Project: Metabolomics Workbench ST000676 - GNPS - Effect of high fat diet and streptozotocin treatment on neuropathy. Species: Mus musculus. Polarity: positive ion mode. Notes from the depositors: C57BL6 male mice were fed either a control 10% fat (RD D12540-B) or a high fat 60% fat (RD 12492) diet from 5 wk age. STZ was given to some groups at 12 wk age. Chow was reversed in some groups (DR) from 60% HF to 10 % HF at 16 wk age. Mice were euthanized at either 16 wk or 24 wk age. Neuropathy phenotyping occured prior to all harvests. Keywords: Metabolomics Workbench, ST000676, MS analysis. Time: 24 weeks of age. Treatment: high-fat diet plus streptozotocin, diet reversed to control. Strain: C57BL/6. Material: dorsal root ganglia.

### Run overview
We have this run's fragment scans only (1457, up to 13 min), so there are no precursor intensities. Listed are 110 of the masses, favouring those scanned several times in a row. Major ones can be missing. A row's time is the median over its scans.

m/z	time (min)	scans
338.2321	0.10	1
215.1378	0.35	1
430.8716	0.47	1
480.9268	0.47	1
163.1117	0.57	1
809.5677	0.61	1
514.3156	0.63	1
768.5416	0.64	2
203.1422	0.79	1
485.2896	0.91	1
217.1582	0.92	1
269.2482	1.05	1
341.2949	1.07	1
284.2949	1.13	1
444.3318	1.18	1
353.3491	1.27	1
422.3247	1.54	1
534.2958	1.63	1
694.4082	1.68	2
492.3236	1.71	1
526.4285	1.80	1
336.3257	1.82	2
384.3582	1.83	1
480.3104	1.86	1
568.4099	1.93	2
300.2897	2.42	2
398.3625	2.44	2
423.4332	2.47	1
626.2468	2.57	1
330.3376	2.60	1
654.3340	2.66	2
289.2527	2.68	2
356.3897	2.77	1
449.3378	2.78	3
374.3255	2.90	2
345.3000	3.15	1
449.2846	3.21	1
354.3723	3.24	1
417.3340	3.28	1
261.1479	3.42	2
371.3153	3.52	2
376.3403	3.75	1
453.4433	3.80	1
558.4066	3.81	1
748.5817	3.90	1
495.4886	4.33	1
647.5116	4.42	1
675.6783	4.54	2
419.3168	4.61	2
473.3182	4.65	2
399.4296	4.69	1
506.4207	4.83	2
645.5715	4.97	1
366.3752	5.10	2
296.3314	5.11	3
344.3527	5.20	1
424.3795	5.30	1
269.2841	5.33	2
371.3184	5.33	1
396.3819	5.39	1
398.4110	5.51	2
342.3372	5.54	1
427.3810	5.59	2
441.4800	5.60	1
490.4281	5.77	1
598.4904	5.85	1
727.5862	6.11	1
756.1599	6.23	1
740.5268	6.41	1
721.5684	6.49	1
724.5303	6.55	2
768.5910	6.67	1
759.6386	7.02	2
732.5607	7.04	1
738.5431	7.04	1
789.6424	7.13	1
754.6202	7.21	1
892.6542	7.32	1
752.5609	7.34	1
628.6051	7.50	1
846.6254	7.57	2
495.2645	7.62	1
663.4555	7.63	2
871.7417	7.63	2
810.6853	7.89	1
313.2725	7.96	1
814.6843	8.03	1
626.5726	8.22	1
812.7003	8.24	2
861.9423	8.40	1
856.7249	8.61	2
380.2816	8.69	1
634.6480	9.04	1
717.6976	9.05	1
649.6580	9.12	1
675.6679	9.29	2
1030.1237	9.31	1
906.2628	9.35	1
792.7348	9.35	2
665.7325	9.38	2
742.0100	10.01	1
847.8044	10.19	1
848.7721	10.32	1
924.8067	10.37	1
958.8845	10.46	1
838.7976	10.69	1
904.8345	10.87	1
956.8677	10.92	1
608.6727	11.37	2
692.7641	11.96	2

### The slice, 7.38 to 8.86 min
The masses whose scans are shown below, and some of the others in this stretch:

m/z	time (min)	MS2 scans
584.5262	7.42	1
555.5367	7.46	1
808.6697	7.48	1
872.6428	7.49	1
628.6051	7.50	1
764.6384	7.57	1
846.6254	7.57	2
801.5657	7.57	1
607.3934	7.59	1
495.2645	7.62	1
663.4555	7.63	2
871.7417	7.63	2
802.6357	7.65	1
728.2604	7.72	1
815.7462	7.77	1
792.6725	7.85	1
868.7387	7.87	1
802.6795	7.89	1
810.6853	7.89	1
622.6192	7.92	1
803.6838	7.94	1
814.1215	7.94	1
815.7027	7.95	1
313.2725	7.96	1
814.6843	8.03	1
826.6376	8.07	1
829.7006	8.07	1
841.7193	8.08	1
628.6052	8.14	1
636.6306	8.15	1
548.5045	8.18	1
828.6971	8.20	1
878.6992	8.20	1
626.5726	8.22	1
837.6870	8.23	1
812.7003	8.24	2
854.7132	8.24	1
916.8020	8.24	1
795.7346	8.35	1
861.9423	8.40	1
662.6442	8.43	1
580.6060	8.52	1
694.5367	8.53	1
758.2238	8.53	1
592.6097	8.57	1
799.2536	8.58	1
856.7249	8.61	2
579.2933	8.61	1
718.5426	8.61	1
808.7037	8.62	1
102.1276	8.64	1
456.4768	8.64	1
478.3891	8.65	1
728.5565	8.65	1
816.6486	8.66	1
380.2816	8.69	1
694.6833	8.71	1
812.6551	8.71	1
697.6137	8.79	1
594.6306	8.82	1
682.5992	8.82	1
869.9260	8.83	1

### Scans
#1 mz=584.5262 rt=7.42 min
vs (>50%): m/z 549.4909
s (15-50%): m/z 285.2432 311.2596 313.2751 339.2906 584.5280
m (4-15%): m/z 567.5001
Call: Assigned ions: 567.5001 C35H67O5+, 339.2906 C21H39O3+, 285.2432 C17H33O3+. Composition C35H70NO5+; not identified further. Confidence 1.00. Class: Glycerolipids.

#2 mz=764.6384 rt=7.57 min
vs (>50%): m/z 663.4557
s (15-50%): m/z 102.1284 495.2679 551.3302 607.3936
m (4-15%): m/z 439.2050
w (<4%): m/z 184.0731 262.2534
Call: Tentative composition C44H87NNaO7+. Another ion of the same compound would help confirm this. Much of the strong signal is not assigned to this ion.

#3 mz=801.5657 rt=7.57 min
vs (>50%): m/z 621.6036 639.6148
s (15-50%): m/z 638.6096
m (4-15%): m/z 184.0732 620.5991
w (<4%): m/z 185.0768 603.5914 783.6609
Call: Tentative composition C44H82O10P+. Another ion of the same compound would help confirm this.

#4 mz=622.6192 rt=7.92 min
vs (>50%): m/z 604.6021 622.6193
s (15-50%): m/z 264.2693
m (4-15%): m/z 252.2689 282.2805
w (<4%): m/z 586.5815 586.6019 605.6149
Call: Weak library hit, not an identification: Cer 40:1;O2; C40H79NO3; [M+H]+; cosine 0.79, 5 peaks.

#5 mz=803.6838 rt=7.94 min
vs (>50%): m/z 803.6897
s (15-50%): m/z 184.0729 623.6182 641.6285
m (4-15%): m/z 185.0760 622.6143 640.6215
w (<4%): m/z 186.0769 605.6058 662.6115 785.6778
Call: Losses from the precursor: C6H10O5 to 641.6285, C6H12O6 to 623.6182.

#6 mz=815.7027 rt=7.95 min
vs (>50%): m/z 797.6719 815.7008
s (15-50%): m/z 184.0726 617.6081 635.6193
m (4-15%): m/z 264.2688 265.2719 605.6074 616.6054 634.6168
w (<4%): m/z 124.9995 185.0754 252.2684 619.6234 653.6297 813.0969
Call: Fragments: 264.2688 C18H34N+, 184.0726 C5H15NO4P+. Composition C47H96N2O6P+; not identified further. Confidence 0.99. Class: Sphingolipids.

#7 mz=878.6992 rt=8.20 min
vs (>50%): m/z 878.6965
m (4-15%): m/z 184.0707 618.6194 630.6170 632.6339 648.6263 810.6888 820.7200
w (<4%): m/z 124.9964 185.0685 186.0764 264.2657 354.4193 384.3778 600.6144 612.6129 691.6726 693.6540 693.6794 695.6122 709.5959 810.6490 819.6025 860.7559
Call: Probably PC O-44:5, C52H96NO7P, as [M+H]+. Another ion of the same compound would help confirm this. Confidence 0.85.

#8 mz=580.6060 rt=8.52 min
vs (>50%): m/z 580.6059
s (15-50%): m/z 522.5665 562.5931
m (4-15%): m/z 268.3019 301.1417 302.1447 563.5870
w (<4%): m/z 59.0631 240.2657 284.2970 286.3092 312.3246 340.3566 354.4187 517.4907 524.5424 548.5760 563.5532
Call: Losses from the precursor: H2O to 562.5931, CH4O to 548.5760. Composition C38H78NO2+; not identified further. This scan alone may not settle the call.

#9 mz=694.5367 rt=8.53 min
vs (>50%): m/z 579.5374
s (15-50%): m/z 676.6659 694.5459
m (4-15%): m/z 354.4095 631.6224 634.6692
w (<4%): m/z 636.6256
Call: Composition C37H77NO8P+; not identified further.

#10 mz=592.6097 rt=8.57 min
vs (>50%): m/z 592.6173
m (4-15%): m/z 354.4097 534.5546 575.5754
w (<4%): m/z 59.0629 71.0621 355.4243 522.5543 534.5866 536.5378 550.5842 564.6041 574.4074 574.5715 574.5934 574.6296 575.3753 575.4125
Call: Reads as inorganic or metal-containing ion. Confidence 0.80.

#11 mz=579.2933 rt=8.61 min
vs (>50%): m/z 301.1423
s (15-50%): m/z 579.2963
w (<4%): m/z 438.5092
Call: Composition C32H44NaO8+; not identified further. This scan alone may not settle the call. Confidence 0.93.

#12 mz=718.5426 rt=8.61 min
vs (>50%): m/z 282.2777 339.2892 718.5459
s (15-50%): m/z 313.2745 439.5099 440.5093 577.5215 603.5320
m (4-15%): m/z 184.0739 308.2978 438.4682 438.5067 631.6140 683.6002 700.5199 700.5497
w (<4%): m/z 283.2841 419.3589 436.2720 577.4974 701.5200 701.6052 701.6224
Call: Losses from the precursor: C2H8NO4P to 577.5215. Formula candidates: C39H77NO8P+ 0.24.

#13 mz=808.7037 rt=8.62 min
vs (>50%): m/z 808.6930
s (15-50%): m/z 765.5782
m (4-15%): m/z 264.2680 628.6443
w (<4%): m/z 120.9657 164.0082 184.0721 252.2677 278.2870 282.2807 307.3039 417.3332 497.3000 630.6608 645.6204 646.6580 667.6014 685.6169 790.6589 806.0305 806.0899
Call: Tentative composition C49H94NO7+. This scan alone may not settle the call.

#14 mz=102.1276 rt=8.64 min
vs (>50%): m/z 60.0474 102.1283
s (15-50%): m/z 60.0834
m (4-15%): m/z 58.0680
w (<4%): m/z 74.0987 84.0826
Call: Tentative composition C6H16N+.

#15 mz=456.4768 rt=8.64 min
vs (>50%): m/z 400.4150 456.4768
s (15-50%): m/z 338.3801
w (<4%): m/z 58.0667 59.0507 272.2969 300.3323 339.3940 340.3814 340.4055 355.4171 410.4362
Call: Composition C29H62NO2+; not identified further. This scan alone may not settle the call. Confidence 0.92.

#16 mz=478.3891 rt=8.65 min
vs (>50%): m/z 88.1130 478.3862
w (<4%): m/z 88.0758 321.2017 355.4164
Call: Composition C29H52NO4+; not identified further. This scan alone may not settle the call.

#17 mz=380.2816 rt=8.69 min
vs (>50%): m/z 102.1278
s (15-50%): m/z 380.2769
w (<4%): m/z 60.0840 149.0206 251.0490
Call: Low-mass fragments fit 102.1278 C6H16N+. Formula candidates: C22H38NO4+ 0.29.

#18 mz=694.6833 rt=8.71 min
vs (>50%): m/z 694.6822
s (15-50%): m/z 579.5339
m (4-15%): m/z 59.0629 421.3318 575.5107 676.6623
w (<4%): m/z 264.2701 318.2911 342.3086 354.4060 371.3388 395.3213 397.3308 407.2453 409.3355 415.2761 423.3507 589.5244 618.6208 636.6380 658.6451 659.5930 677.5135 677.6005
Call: Reads as inorganic or metal-containing ion. This scan alone may not settle the call. Confidence 0.78.

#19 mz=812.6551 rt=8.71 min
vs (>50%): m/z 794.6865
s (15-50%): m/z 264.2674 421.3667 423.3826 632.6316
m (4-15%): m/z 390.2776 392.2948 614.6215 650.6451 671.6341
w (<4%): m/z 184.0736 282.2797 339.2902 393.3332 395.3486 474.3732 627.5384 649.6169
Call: Losses from the precursor: C2H8NO4P to 671.6341. Peaks explained: 632.6316 C42H82NO2+, 264.2674 C18H34N+. Composition C47H91NO7P+; not identified further. Confidence 0.93. Class: Glycerophospholipids.

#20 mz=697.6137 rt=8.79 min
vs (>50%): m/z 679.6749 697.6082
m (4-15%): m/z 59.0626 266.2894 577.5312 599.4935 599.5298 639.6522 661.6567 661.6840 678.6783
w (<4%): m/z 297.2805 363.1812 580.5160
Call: Reads as inorganic or metal-containing ion. Confidence 0.80.

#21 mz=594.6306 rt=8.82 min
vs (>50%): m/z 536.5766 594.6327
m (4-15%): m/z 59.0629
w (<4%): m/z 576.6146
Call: Reads as inorganic or metal-containing ion. Confidence 0.80.

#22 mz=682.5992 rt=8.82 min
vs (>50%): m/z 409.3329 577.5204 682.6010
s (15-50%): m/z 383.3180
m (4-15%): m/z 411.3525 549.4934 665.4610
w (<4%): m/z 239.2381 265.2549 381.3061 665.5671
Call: Composition C41H80NO6+; not identified further. Confidence 0.97. Class: Glycerolipids. This scan alone may not settle the call.

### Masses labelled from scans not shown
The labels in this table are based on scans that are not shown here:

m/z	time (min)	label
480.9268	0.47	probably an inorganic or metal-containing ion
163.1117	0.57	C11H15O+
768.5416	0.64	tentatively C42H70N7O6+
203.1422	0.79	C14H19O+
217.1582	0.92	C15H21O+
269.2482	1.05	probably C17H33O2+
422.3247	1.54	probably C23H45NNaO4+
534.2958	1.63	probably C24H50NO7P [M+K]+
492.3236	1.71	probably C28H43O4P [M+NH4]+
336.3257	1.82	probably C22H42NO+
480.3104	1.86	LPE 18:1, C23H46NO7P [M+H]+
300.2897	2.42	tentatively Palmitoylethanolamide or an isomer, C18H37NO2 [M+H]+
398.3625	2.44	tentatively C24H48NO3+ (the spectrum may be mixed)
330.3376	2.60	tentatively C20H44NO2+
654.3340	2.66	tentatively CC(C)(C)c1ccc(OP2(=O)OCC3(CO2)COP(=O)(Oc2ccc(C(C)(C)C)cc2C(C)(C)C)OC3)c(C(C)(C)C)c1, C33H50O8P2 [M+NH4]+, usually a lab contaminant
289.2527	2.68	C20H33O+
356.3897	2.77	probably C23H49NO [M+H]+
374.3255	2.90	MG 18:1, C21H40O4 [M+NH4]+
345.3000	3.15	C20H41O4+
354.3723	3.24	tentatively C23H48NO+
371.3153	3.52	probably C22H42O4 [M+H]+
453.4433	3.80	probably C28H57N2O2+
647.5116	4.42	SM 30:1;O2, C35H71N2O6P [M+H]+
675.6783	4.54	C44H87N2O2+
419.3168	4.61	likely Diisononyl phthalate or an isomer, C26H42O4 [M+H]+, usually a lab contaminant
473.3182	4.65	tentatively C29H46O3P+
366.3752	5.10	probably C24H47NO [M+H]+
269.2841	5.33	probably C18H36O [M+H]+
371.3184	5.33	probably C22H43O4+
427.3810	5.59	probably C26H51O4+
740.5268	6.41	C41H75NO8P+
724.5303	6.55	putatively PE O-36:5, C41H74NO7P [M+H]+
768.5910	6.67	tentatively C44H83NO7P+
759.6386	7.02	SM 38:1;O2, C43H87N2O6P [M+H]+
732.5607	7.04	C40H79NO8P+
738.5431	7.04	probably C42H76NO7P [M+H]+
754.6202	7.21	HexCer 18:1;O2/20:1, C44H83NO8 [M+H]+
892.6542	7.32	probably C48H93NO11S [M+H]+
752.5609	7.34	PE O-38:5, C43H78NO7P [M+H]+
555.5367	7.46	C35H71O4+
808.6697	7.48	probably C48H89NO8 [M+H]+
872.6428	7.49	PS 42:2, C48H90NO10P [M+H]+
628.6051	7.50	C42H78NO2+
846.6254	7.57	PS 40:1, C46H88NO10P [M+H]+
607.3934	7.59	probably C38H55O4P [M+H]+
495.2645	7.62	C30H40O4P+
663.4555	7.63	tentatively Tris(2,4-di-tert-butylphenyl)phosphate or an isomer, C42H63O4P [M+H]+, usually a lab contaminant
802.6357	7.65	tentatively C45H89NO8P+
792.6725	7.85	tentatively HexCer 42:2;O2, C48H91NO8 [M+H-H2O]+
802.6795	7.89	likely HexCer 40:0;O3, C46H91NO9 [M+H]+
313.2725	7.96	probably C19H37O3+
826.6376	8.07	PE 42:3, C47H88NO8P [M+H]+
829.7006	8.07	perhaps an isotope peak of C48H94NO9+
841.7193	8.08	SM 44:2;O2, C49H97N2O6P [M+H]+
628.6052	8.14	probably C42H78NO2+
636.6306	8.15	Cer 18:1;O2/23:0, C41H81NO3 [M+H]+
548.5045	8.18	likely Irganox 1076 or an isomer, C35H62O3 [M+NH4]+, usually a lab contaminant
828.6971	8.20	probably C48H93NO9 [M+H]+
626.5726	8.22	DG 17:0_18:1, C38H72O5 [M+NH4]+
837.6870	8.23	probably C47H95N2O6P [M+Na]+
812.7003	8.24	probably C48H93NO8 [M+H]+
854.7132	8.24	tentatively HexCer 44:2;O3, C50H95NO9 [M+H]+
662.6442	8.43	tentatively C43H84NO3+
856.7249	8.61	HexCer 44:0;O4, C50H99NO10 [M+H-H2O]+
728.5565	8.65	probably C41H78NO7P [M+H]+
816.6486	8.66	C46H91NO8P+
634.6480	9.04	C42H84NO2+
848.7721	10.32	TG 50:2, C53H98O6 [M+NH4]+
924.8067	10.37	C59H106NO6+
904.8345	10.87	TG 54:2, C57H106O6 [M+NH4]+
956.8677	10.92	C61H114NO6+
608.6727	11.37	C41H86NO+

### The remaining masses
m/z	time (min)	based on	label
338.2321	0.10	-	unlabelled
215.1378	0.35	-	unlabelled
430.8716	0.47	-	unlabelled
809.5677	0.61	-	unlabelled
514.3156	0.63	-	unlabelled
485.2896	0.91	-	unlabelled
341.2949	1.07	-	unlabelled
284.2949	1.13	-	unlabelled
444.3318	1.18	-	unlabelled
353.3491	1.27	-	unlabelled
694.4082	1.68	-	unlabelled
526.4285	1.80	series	probably a PEG-type polymer or detergent, in a series 44.026 Da apart in neutral mass
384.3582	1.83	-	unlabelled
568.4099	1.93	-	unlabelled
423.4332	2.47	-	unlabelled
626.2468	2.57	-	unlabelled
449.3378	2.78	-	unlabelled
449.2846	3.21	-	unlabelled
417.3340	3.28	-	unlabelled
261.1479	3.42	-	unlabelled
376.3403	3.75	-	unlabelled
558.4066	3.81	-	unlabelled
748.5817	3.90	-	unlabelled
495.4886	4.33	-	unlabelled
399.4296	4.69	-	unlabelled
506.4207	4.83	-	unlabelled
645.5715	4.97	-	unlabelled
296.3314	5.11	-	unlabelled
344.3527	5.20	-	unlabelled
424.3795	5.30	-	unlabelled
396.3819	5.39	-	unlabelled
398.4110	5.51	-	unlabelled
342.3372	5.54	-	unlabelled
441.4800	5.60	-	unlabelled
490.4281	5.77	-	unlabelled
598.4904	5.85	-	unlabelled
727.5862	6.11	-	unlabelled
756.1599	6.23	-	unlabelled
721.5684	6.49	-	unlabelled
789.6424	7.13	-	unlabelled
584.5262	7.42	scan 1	C35H70NO5+
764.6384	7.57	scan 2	tentatively C44H87NNaO7+ (the spectrum may be mixed)
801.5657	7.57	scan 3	tentatively C44H82O10P+
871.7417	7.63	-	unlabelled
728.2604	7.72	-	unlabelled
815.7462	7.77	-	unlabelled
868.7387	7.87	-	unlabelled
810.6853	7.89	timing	probably [M+H]+ of the molecule that gives 792.6725 (tentatively HexCer 42:2;O2)
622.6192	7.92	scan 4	unlabelled
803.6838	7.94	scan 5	unlabelled
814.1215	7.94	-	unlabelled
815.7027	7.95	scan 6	C47H96N2O6P+
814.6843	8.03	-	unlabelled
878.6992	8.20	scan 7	likely PC O-44:5, C52H96NO7P [M+H]+
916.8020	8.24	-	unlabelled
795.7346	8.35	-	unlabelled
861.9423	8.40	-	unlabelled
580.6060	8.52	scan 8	probably C38H78NO2+
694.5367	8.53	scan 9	probably C37H77NO8P+
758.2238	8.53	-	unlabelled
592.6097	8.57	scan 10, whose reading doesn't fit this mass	unlabelled
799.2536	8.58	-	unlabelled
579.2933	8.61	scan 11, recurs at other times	probably C32H44NaO8+ (perhaps background, or a peak's tail)
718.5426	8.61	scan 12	unlabelled
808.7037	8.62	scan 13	tentatively C49H94NO7+
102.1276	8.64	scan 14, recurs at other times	tentatively C6H16N+ (perhaps background, or a peak's tail)
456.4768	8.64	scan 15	probably C29H62NO2+
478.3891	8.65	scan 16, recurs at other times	probably C29H52NO4+ (perhaps background, or a peak's tail)
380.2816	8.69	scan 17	unlabelled
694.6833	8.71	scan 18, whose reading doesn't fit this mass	unlabelled
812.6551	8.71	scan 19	C47H91NO7P+
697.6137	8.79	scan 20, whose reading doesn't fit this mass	unlabelled
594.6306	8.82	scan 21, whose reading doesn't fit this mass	unlabelled
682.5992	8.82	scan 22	probably C41H80NO6+
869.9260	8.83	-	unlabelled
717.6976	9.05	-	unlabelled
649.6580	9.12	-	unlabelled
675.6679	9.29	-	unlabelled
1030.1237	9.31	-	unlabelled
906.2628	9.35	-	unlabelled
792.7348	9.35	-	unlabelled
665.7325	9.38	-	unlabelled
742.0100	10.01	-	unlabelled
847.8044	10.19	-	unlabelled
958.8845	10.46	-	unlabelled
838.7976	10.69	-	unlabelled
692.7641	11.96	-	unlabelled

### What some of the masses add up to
- At 7.85 min, 2 masses probably come from one molecule, tentatively HexCer 42:2;O2 (C48H91NO8): 792.6725 [M+H-H2O]+ and 810.6853 [M+H]+.